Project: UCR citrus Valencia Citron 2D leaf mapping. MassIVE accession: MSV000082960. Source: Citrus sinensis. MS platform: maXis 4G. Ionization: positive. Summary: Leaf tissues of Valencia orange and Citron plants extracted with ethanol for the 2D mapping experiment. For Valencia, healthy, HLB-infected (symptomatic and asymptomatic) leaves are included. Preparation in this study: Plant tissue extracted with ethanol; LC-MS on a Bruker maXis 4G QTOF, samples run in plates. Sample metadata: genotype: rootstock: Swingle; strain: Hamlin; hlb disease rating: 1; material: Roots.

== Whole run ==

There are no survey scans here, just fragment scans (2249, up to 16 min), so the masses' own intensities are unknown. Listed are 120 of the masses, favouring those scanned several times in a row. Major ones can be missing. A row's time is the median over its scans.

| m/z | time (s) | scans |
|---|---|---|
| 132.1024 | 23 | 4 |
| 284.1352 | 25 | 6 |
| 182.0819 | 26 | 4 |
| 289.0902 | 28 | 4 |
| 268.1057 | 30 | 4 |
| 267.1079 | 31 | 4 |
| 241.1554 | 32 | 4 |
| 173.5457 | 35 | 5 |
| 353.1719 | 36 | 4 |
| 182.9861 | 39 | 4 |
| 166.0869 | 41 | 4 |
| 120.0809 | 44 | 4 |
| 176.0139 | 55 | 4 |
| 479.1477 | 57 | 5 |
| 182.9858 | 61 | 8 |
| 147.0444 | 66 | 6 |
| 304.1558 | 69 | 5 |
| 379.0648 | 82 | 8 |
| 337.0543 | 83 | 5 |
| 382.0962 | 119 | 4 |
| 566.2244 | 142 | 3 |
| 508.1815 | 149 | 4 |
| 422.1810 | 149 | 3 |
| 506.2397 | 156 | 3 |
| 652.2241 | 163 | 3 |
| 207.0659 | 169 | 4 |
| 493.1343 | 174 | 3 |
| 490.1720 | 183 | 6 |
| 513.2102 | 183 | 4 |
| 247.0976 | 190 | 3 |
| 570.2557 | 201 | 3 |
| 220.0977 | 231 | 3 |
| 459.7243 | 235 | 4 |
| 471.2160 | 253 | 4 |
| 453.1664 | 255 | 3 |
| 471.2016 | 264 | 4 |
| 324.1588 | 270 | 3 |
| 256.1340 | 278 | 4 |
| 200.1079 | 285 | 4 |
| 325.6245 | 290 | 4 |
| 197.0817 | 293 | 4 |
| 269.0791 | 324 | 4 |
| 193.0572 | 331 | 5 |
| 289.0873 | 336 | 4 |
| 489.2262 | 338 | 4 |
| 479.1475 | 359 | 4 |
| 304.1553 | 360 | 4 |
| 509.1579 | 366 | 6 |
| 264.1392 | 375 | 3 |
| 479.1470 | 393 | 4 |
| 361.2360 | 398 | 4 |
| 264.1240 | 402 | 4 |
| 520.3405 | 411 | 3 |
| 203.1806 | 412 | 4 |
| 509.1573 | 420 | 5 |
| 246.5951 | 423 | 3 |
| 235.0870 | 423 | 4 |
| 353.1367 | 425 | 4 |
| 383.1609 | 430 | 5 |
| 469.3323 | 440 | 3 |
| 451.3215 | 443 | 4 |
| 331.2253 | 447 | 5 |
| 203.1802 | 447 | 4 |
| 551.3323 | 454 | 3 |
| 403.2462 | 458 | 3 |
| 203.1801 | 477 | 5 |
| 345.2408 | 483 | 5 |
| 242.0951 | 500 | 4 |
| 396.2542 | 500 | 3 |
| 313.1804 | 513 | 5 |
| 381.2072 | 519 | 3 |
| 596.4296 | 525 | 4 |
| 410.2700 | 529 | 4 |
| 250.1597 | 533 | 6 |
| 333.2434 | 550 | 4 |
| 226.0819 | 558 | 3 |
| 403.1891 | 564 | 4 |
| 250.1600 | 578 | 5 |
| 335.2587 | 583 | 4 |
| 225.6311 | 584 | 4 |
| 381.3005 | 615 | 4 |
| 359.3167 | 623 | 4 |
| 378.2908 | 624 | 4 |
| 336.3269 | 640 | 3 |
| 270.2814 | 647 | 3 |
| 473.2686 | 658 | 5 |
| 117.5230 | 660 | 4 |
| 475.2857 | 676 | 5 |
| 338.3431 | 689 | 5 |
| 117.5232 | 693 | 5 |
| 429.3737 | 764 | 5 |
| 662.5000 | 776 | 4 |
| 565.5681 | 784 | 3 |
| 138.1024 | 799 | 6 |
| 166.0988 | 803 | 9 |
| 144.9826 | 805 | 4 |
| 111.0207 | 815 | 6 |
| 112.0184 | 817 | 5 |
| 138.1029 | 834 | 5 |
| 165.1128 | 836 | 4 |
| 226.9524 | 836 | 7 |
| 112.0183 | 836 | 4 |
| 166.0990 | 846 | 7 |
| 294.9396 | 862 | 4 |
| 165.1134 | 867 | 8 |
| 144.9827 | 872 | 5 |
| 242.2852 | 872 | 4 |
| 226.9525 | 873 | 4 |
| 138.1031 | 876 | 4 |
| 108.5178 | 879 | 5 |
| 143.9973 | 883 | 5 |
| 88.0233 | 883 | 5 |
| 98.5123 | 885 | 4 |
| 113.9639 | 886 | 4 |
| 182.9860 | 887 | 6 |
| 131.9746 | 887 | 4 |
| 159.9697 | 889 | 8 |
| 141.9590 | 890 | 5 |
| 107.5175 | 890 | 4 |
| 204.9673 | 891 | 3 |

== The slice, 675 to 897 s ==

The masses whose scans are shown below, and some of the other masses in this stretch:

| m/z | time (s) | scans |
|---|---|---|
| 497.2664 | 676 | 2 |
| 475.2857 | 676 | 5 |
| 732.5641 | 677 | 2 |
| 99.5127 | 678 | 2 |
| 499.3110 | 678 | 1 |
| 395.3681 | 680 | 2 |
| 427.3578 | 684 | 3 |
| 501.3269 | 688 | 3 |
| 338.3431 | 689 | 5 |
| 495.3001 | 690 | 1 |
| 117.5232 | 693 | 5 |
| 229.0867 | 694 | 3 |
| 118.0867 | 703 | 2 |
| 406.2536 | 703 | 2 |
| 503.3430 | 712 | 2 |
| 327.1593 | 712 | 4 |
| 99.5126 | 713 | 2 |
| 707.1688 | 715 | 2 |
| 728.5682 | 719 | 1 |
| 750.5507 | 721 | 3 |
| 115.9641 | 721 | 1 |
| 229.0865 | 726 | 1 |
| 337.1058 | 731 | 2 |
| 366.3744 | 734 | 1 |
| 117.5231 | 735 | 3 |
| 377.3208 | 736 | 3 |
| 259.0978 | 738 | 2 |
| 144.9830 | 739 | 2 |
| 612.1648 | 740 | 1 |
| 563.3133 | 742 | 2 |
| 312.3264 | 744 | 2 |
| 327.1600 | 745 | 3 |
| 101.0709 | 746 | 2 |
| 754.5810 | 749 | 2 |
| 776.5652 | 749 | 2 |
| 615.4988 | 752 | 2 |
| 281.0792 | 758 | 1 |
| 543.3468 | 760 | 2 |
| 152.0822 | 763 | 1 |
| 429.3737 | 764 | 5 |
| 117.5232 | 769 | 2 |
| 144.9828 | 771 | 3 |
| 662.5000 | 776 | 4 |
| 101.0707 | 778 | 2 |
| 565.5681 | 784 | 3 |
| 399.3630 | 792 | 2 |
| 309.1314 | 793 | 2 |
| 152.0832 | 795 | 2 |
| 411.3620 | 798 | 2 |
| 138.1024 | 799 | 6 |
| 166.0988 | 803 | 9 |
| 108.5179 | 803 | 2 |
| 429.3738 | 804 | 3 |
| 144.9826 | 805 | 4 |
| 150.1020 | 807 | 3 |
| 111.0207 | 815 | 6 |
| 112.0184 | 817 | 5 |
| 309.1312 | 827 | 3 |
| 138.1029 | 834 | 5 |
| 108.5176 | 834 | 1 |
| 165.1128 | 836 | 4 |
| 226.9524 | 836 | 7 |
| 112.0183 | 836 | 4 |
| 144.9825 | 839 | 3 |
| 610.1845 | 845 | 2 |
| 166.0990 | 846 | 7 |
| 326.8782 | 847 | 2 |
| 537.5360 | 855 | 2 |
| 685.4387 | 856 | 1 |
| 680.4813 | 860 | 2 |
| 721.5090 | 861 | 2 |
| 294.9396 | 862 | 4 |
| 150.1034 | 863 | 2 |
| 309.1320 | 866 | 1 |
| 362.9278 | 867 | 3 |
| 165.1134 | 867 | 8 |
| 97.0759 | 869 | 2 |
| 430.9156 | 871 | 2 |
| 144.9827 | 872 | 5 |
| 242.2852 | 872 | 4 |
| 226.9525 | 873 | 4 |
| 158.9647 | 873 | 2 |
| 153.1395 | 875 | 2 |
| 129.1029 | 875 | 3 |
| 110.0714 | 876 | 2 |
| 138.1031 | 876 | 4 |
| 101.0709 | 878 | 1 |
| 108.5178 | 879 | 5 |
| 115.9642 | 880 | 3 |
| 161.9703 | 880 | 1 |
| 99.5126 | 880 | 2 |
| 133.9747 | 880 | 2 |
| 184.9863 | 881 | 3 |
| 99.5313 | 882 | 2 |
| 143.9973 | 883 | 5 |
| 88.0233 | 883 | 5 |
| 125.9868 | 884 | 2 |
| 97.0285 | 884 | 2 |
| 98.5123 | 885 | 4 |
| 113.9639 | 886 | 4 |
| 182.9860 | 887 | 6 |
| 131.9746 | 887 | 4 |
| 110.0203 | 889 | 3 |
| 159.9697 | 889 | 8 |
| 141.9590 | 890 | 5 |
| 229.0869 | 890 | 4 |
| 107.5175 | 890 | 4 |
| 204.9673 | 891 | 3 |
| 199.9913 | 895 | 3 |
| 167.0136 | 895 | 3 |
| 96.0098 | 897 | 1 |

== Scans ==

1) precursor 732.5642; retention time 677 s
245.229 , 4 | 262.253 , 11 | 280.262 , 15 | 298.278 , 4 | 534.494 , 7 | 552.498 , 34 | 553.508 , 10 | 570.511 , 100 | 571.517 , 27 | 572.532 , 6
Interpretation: Ion C40H78NO10+, likely [M+H]+ of C40H77NO10; structure open. Confidence 0.96.
Fragment ions: 245.229 C18H29+; 262.253 C18H32N+; 280.262 C18H34NO+; 298.278 C18H36NO2+; 534.494 C34H64NO3+; 552.498 C34H66NO4+; 570.511 C34H68NO5+; 572.532 C34H70NO5+

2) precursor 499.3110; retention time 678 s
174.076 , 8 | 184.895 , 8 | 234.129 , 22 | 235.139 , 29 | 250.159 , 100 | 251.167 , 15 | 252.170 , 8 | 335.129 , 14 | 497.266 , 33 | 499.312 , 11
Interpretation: Best ion formula, uncertain: C36H39N2+. Confidence 0.75.
Fragment ions: 234.129 C17H16N+; 250.159 C18H20N+; 499.312 precursor

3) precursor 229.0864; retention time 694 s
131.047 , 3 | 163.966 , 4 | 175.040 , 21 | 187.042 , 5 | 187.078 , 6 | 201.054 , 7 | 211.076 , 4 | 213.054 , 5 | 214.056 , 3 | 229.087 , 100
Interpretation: Ion C14H13O3+, likely [M+H]+ of C14H12O3; structure open. Confidence 0.80.
Chance of each structure: 2,2-dimethylpyrano[2,3-b]chromen-5-one, CC1(C)C=Cc2c(oc3ccccc3c2=O)O1 as [M+H]+ (0.04); Marmesin, CC(C)(O)C1Cc2cc3ccc(=O)oc3cc2O1 as [M+H-H2O]+ (0.03); 2-prop-1-en-2-yl-2,3-dihydrofuro[2,3-g]chromen-6-one, C=C(C)C1Cc2cc3oc(=O)ccc3cc2O1 as [M+H]+ (0.03); angenomalin, C=C(C)C1Cc2c(ccc3ccc(=O)oc23)O1 as [M+H]+ (0.03); none of these (0.87)
Fragment ions: 175.040 C10H7O3+ (C4H6 lost); 201.054 C12H9O3+ (C2H4 lost); 211.076 C14H11O2+ (H2O lost); 213.054 C13H9O3+ (CH4 lost); 229.087 precursor

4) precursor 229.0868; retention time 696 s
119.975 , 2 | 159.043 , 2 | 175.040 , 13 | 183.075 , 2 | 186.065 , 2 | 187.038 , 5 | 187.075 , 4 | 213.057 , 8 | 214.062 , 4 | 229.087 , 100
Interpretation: Ion formula C14H13O3+; adduct and structure open. Confidence 1.00.
Fragment ions: 159.043 C10H7O2+ (C4H6O lost); 175.040 C10H7O3+ (C4H6 lost); 187.038 C11H7O3+ (C3H6 lost); 187.075 C12H11O2+ (C2H2O lost); 213.057 C13H9O3+ (CH4 lost); 229.087 precursor

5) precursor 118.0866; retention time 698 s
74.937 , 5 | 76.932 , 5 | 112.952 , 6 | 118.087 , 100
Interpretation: Best ion formula, uncertain: C5H12NO2+.

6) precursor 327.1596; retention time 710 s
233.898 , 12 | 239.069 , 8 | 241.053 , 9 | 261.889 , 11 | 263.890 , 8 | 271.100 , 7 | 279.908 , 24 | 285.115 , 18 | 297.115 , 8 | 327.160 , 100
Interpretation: Best ion formula, uncertain: C20H23O4+.

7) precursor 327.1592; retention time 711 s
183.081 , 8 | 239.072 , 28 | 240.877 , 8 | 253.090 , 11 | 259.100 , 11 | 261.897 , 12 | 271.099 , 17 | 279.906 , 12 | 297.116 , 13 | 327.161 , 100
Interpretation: Ion C20H23O4+, likely [M+H]+ of C20H22O4; structure open.

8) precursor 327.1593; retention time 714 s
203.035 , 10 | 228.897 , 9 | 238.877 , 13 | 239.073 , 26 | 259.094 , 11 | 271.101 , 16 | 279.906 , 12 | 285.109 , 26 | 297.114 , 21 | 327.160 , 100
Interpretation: Best ion formula, uncertain: C20H23O4+.

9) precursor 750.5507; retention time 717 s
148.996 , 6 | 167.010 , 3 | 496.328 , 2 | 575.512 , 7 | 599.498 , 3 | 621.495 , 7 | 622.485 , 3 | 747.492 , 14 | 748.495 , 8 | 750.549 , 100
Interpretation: Ion formula C41H77NNaO9+; adduct and structure open. Confidence 0.98. Likely class: Sphingolipids. Another ion of the same compound would help confirm this.
Fragment ions: 599.498 C37H68NaO4+; 621.495 C34H69O9+; 750.549 precursor

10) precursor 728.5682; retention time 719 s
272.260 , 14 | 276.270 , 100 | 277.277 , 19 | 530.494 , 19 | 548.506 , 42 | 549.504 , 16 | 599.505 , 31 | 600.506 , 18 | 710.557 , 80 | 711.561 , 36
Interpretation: Lipid HexCer 35:2;O3 (C41H77NO9, [M+H]+); chains and positions are not fixed. Confidence 0.95.
Fragment ions: 272.260 C16H34NO2+; 276.270 C19H34N+; 530.494 C35H64NO2+; 548.506 C35H66NO3+; 549.504 C39H65O+; 599.505 C39H67O4+; 600.506 C38H66NO4+; 710.557 C41H76NO8+ (H2O lost)

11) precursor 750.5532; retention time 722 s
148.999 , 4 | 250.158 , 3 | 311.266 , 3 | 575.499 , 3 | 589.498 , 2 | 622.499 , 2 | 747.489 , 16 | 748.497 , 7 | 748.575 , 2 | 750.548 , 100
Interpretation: Comes out with scan 10, and the two masses fit one molecule, C41H77NO9, as [M+H]+ there and [M+Na]+ here. The ion is then C41H77NNaO9+.

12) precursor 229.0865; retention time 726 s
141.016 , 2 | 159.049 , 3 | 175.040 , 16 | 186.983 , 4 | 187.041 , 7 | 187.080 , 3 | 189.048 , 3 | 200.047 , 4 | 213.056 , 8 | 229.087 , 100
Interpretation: Ion formula C14H13O3+; adduct and structure open. Confidence 0.99.
Fragment ions: 175.040 C10H7O3+ (C4H6 lost); 187.041 C11H7O3+ (C3H6 lost); 213.056 C13H9O3+ (CH4 lost); 229.087 precursor

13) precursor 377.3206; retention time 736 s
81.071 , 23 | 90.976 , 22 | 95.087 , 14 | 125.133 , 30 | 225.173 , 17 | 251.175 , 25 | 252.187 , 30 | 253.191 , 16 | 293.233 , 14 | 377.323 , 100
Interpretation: Best ion formula, uncertain: C28H41+. A better scan would help confirm this.

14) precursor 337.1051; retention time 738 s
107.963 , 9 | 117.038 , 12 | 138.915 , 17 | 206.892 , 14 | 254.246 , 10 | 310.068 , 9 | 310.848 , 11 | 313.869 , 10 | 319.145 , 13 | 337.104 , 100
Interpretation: Best ion formula, uncertain: C18H18NaO5+. A better scan would help confirm this.

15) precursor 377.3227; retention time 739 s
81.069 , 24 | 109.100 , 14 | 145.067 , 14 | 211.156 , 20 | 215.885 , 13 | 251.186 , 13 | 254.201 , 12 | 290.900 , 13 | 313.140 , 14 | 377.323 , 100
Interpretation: Best ion formula, uncertain: C28H41+. A better scan would help confirm this.

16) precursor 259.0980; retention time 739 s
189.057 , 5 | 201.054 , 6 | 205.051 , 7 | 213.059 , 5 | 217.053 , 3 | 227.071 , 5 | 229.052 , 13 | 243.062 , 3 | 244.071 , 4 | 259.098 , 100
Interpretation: Ion formula C15H15O4+; adduct and structure open.

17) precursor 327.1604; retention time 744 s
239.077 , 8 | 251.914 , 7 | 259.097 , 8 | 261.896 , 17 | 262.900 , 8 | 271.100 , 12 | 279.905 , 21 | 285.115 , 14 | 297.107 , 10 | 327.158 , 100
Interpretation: Best ion formula, uncertain: C20H23O4+. A better scan would help confirm this.

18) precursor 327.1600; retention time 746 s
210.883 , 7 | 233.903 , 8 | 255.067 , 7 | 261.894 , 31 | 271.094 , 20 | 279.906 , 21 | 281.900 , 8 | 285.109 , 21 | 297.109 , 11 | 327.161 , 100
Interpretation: Ion formula C20H23O4+; adduct and structure open. A better scan would help confirm this.

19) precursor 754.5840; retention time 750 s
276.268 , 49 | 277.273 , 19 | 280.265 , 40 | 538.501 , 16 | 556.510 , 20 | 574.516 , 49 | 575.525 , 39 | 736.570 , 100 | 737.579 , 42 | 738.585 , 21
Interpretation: Ion C43H80NO9+, likely [M+H]+ of C43H79NO9; structure open. Confidence 0.96.
Fragment ions: 276.268 C19H34N+; 280.265 C18H34NO+; 556.510 C37H66NO2+; 736.570 C43H78NO8+ (H2O lost)

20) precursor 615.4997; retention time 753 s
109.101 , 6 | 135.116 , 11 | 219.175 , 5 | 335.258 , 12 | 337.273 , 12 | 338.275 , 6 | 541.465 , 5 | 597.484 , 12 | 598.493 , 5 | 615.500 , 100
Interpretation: Best ion formula, uncertain: C39H67O5+. Confidence 0.69. Likely class: Glycerolipids.
Fragment ions: 109.101 C8H13+; 135.116 C10H15+; 219.175 C15H23O+; 335.258 C21H35O3+; 337.273 C21H37O3+; 541.465 C36H61O3+ (C3H6O2 lost); 615.500 precursor

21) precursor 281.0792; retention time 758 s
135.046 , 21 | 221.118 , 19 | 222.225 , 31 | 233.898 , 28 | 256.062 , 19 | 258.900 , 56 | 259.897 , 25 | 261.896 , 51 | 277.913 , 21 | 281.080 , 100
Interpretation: Best ion formula, uncertain: C15H14NaO4+. Another ion of the same compound would help confirm this. Much of the strong signal is not assigned to this ion.

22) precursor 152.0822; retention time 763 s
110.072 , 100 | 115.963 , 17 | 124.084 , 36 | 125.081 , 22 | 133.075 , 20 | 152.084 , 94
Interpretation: Ion C7H10N3O+, likely [M+H]+ of C7H9N3O; structure open. Confidence 0.92.
Fragment ions: 110.072 C5H8N3+ (C2H2O lost); 152.084 precursor

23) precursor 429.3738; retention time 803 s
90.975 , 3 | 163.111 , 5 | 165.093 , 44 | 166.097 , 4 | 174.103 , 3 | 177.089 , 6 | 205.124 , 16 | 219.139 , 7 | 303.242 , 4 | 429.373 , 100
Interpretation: Ion formula C29H49O2+; adduct and structure open. Confidence 0.97.
Fragment ions: 163.111 C11H15O+; 165.093 C10H13O2+; 205.124 C13H17O2+; 219.139 C14H19O2+; 429.373 precursor

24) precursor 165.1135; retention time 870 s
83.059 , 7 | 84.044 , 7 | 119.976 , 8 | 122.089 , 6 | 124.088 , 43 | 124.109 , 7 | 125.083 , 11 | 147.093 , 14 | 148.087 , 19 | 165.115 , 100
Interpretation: Ion formula C8H13N4+; adduct and structure open. Confidence 0.99.
Fragment ions: 83.059 C4H7N2+ (C4H6N2 lost); 124.088 C6H10N3+ (C2H3N lost); 125.083 C5H9N4+ (C3H4 lost); 148.087 C8H10N3+ (NH3 lost); 165.115 precursor

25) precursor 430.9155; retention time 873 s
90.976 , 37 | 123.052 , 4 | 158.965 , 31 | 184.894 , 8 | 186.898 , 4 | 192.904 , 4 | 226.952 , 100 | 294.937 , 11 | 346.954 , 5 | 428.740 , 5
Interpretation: Reads as salt cluster ion. Confidence 0.80.

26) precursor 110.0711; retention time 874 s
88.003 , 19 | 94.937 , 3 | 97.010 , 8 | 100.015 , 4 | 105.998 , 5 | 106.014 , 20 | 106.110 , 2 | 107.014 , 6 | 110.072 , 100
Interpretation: Ion C5H8N3+, likely [M+H]+ of C5H7N3; structure open.

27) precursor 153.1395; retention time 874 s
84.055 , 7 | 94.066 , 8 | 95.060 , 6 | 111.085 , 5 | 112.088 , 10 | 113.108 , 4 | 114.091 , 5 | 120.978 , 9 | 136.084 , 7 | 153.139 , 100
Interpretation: Best ion formula, uncertain: C9H17N2+. A better scan would help confirm this.

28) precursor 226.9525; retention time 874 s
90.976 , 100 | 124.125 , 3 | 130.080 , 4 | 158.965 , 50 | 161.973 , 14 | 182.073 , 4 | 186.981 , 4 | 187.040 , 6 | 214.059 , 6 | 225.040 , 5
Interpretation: Reads as salt cluster ion. Confidence 0.80.

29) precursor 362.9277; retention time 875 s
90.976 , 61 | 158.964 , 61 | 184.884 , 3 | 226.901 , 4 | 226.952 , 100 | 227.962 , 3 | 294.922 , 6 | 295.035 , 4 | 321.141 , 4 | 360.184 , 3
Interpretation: Reads as salt cluster ion. Confidence 0.80.

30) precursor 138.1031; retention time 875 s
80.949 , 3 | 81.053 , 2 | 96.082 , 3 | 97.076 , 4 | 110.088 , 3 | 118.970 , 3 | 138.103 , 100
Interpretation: Best ion formula, uncertain: C7H12N3+.

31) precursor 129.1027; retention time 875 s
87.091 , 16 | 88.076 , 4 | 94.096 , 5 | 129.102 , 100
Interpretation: Ion C6H13N2O+, likely [M+H]+ of C6H12N2O; structure open. Confidence 0.93.
Chance of each structure for C6H12N2O [M+H]+: 1-Acetylpiperazine, CC(=O)N1CCNCC1 (0.28); N-[2-(aziridin-1-yl)ethyl]acetamide, CC(=O)NCCN1CC1 (0.03); none of these (0.69)
Fragment ions: 87.091 C4H11N2+ (C2H2O lost); 88.076 C4H10NO+ (C2H3N lost); 129.102 precursor

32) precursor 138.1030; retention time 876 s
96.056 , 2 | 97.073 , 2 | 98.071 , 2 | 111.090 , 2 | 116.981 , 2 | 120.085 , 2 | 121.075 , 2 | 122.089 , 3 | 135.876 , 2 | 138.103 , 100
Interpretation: Best ion formula, uncertain: C7H12N3+.

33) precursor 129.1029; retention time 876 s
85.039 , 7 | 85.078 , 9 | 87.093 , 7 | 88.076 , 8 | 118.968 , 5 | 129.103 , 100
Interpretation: Ion formula C6H13N2O+; adduct and structure open. A better scan would help confirm this. Confidence 0.94.
Fragment ions: 85.039 C3H5N2O+ (C3H8 lost); 85.078 C4H9N2+ (C2H4O lost); 87.093 C4H11N2+ (C2H2O lost); 88.076 C4H10NO+ (C2H3N lost); 129.103 precursor

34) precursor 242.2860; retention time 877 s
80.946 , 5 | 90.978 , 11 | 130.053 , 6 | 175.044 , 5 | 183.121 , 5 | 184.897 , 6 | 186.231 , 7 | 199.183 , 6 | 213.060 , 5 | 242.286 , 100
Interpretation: Best ion formula, uncertain: C16H36N+. A better scan would help confirm this.

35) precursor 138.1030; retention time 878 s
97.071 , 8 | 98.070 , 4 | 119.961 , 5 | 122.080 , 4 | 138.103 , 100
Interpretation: Ion formula C7H12N3+; adduct and structure open. A better scan would help confirm this.

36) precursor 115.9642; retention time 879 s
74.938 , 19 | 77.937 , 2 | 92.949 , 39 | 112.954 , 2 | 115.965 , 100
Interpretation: Reads as inorganic or metal-containing ion. A better scan would help confirm this. Confidence 0.78.

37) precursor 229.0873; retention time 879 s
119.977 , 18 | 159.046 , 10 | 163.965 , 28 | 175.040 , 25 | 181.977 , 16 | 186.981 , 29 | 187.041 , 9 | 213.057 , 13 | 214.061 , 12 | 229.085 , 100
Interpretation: Ion C14H13O3+, likely [M+H]+ of C14H12O3; structure open.

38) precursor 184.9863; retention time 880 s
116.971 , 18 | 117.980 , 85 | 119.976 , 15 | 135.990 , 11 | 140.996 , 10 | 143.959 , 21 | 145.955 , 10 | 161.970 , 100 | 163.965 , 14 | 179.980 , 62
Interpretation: Reads as inorganic or metal-containing ion. Confidence 0.80.

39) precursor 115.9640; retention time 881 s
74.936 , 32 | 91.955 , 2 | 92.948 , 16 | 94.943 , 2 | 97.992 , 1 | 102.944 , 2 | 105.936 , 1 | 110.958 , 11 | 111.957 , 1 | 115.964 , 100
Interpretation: Reads as inorganic or metal-containing ion. Confidence 0.80.

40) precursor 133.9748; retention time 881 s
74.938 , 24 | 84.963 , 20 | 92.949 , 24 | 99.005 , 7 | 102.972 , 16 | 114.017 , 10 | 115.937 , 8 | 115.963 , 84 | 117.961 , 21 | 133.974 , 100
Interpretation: Reads as inorganic or metal-containing ion. Confidence 0.80.

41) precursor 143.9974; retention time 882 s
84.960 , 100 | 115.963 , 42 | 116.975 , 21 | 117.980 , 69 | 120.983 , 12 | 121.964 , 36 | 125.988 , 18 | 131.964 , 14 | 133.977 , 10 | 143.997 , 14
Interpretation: Reads as inorganic or metal-containing ion. Confidence 0.80.

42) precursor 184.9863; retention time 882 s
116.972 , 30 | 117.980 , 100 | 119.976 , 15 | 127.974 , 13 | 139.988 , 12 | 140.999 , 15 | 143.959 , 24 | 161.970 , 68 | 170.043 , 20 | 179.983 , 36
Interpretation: Reads as inorganic or metal-containing ion. Confidence 0.80.

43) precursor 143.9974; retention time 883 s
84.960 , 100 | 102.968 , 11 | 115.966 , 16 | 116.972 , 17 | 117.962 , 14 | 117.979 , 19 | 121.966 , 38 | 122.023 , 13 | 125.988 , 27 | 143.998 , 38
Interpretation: Reads as inorganic or metal-containing ion. Confidence 0.80.

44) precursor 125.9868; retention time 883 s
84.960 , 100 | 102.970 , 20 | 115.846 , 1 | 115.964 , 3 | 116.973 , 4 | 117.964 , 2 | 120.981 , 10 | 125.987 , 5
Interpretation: Probably not a sample metabolite as such: calcium adduct ion, CaC3H4NO2+. Confidence 0.65.

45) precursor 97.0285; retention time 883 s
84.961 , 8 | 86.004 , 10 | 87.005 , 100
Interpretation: Best ion formula, uncertain: C5H5O2+. Much of the strong signal is not assigned to this ion.

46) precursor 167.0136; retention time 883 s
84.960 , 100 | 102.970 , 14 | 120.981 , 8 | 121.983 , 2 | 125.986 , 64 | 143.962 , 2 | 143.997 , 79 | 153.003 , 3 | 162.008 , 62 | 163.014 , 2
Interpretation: Probably not a sample metabolite as such: manganese adduct ion, MnC6H10NO+. Confidence 0.63.

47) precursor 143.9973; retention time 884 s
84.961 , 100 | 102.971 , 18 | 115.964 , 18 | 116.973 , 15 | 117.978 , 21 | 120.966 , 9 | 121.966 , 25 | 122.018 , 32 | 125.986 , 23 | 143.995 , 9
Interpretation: Reads as inorganic or metal-containing ion. Confidence 0.80.

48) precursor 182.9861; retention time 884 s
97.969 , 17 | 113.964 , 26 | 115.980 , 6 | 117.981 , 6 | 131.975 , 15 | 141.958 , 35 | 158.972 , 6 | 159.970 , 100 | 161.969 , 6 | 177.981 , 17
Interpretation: Reads as inorganic or metal-containing ion. Confidence 0.80.

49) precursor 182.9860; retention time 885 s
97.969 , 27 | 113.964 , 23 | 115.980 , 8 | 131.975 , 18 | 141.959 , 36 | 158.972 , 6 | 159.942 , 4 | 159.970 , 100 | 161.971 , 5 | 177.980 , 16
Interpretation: Reads as inorganic or metal-containing ion. Confidence 0.80.

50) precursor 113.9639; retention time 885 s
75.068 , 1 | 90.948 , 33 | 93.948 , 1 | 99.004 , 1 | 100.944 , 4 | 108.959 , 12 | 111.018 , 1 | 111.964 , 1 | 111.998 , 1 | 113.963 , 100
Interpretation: Reads as inorganic or metal-containing ion. Confidence 0.80.

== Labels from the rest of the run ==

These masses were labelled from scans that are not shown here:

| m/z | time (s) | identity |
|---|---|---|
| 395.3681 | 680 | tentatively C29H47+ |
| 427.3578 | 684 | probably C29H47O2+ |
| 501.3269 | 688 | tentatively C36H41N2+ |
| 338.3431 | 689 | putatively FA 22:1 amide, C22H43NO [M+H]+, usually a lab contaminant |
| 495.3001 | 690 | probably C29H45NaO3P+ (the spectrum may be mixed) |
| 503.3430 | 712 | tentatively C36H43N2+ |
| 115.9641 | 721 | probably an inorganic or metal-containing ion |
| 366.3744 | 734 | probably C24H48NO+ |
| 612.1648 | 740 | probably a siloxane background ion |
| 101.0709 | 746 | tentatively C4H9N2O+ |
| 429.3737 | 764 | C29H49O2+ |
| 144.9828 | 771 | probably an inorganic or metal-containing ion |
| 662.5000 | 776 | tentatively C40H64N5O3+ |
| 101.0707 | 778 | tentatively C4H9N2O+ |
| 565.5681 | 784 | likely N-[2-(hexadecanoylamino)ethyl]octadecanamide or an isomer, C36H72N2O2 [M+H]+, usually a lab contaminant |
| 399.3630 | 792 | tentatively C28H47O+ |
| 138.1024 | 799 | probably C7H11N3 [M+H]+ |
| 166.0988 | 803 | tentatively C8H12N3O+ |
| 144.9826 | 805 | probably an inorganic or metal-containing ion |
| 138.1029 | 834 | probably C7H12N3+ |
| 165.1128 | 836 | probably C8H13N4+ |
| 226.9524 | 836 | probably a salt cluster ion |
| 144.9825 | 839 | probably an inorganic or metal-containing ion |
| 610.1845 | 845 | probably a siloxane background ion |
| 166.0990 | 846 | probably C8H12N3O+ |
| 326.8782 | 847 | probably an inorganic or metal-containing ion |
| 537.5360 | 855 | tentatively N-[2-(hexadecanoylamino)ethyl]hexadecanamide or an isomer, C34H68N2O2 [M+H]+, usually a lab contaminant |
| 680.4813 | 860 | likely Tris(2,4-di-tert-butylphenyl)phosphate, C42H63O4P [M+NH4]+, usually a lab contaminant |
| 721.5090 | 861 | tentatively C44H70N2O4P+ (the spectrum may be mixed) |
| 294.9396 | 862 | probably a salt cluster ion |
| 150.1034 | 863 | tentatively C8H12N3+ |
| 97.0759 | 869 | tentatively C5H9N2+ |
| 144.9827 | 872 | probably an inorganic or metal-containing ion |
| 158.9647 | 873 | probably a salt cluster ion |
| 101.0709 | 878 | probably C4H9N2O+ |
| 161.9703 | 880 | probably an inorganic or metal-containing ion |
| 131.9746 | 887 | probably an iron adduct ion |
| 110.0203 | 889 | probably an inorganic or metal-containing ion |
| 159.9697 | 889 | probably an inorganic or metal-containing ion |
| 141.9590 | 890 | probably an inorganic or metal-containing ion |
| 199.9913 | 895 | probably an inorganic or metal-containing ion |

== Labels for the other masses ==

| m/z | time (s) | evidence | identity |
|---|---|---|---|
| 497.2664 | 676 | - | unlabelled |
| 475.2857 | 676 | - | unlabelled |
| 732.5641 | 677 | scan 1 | probably C40H77NO10 [M+H]+ |
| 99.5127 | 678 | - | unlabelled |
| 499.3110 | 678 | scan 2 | tentatively C36H39N2+ |
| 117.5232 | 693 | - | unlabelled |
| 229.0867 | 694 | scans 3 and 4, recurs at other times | probably C14H12O3 [M+H]+ (perhaps background, or a peak's tail) |
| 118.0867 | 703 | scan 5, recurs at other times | tentatively C5H12NO2+ (perhaps background, or a peak's tail) |
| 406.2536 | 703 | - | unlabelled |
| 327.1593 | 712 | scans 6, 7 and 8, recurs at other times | probably C20H22O4 [M+H]+ (perhaps background, or a peak's tail) |
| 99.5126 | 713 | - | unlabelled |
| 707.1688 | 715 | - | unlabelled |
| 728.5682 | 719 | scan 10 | HexCer 35:2;O3, C41H77NO9 [M+H]+ |
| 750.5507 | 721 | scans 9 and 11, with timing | probably [M+Na]+ of the molecule that gives 728.5682 (HexCer 35:2;O3) |
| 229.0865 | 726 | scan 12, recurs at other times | C14H13O3+ (perhaps background, or a peak's tail) |
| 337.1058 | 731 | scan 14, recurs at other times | tentatively C18H18NaO5+ (perhaps background, or a peak's tail) |
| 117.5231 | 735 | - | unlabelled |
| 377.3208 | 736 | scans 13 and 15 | tentatively C28H41+ |
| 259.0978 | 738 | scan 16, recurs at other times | probably C15H15O4+ (perhaps background, or a peak's tail) |
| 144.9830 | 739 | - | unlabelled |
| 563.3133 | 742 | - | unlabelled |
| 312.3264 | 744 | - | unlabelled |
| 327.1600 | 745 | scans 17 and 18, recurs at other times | tentatively C20H23O4+ (perhaps background, or a peak's tail) |
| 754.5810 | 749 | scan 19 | probably C43H79NO9 [M+H]+ |
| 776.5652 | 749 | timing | probably [M+Na]+ of the molecule that gives 754.5810 (C43H79NO9) |
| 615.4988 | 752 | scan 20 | tentatively C39H67O5+ |
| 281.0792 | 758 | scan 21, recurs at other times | tentatively C15H14NaO4+ (the spectrum may be mixed) (perhaps background, or a peak's tail) |
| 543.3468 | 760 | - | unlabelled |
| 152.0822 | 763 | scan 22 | probably C7H9N3O [M+H]+ |
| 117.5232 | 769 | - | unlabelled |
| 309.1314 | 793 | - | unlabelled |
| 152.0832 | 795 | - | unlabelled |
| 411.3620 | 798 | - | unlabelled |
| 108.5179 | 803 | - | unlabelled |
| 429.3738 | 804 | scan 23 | C29H49O2+ |
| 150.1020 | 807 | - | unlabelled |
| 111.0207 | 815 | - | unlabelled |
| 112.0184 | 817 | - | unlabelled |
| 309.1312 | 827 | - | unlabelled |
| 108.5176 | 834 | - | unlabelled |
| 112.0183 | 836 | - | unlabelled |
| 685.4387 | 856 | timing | probably [M+Na]+ of the molecule that gives 680.4813 (likely Tris(2,4-di-tert-butylphenyl)phosphate), usually a lab contaminant |
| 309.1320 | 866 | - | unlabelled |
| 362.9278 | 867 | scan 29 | probably a salt cluster ion |
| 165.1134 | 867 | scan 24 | C8H13N4+ |
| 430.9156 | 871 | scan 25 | probably a salt cluster ion |
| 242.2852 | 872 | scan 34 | tentatively C16H36N+ |
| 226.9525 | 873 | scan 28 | probably a salt cluster ion |
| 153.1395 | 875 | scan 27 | tentatively C9H17N2+ |
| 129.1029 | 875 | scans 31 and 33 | probably C6H12N2O [M+H]+ |
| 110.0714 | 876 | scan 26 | probably C5H7N3 [M+H]+ |
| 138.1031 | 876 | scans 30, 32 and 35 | tentatively C7H12N3+ |
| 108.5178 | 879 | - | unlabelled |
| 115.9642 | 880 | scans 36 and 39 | probably an inorganic or metal-containing ion |
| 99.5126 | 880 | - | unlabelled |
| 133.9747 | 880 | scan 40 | probably an inorganic or metal-containing ion |
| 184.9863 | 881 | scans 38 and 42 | probably an inorganic or metal-containing ion |
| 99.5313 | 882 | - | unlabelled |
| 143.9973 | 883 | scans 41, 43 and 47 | probably an inorganic or metal-containing ion |
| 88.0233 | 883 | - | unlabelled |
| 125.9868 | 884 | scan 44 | probably a calcium adduct ion |
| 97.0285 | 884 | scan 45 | tentatively C5H5O2+ (the spectrum may be mixed) |
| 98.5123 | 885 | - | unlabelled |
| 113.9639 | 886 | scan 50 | probably an inorganic or metal-containing ion |
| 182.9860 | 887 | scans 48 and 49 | probably an inorganic or metal-containing ion |
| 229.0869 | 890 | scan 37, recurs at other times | probably C14H12O3 [M+H]+ (perhaps background, or a peak's tail) |
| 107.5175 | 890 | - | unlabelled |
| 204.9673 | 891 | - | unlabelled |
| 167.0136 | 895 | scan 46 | probably a manganese adduct ion |
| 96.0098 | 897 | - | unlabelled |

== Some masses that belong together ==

- At 719 s, 2 masses probably come from one molecule, HexCer 35:2;O3 (C41H77NO9): 728.5682 [M+H]+ and 750.5507 [M+Na]+.
- At 749 s, 2 masses probably come from one molecule, C43H79NO9: 754.5810 [M+H]+ and 776.5652 [M+Na]+.
- At 860 s, 2 masses probably come from one molecule, likely Tris(2,4-di-tert-butylphenyl)phosphate (C42H63O4P), usually a lab contaminant: 680.4813 [M+NH4]+ and 685.4387 [M+Na]+.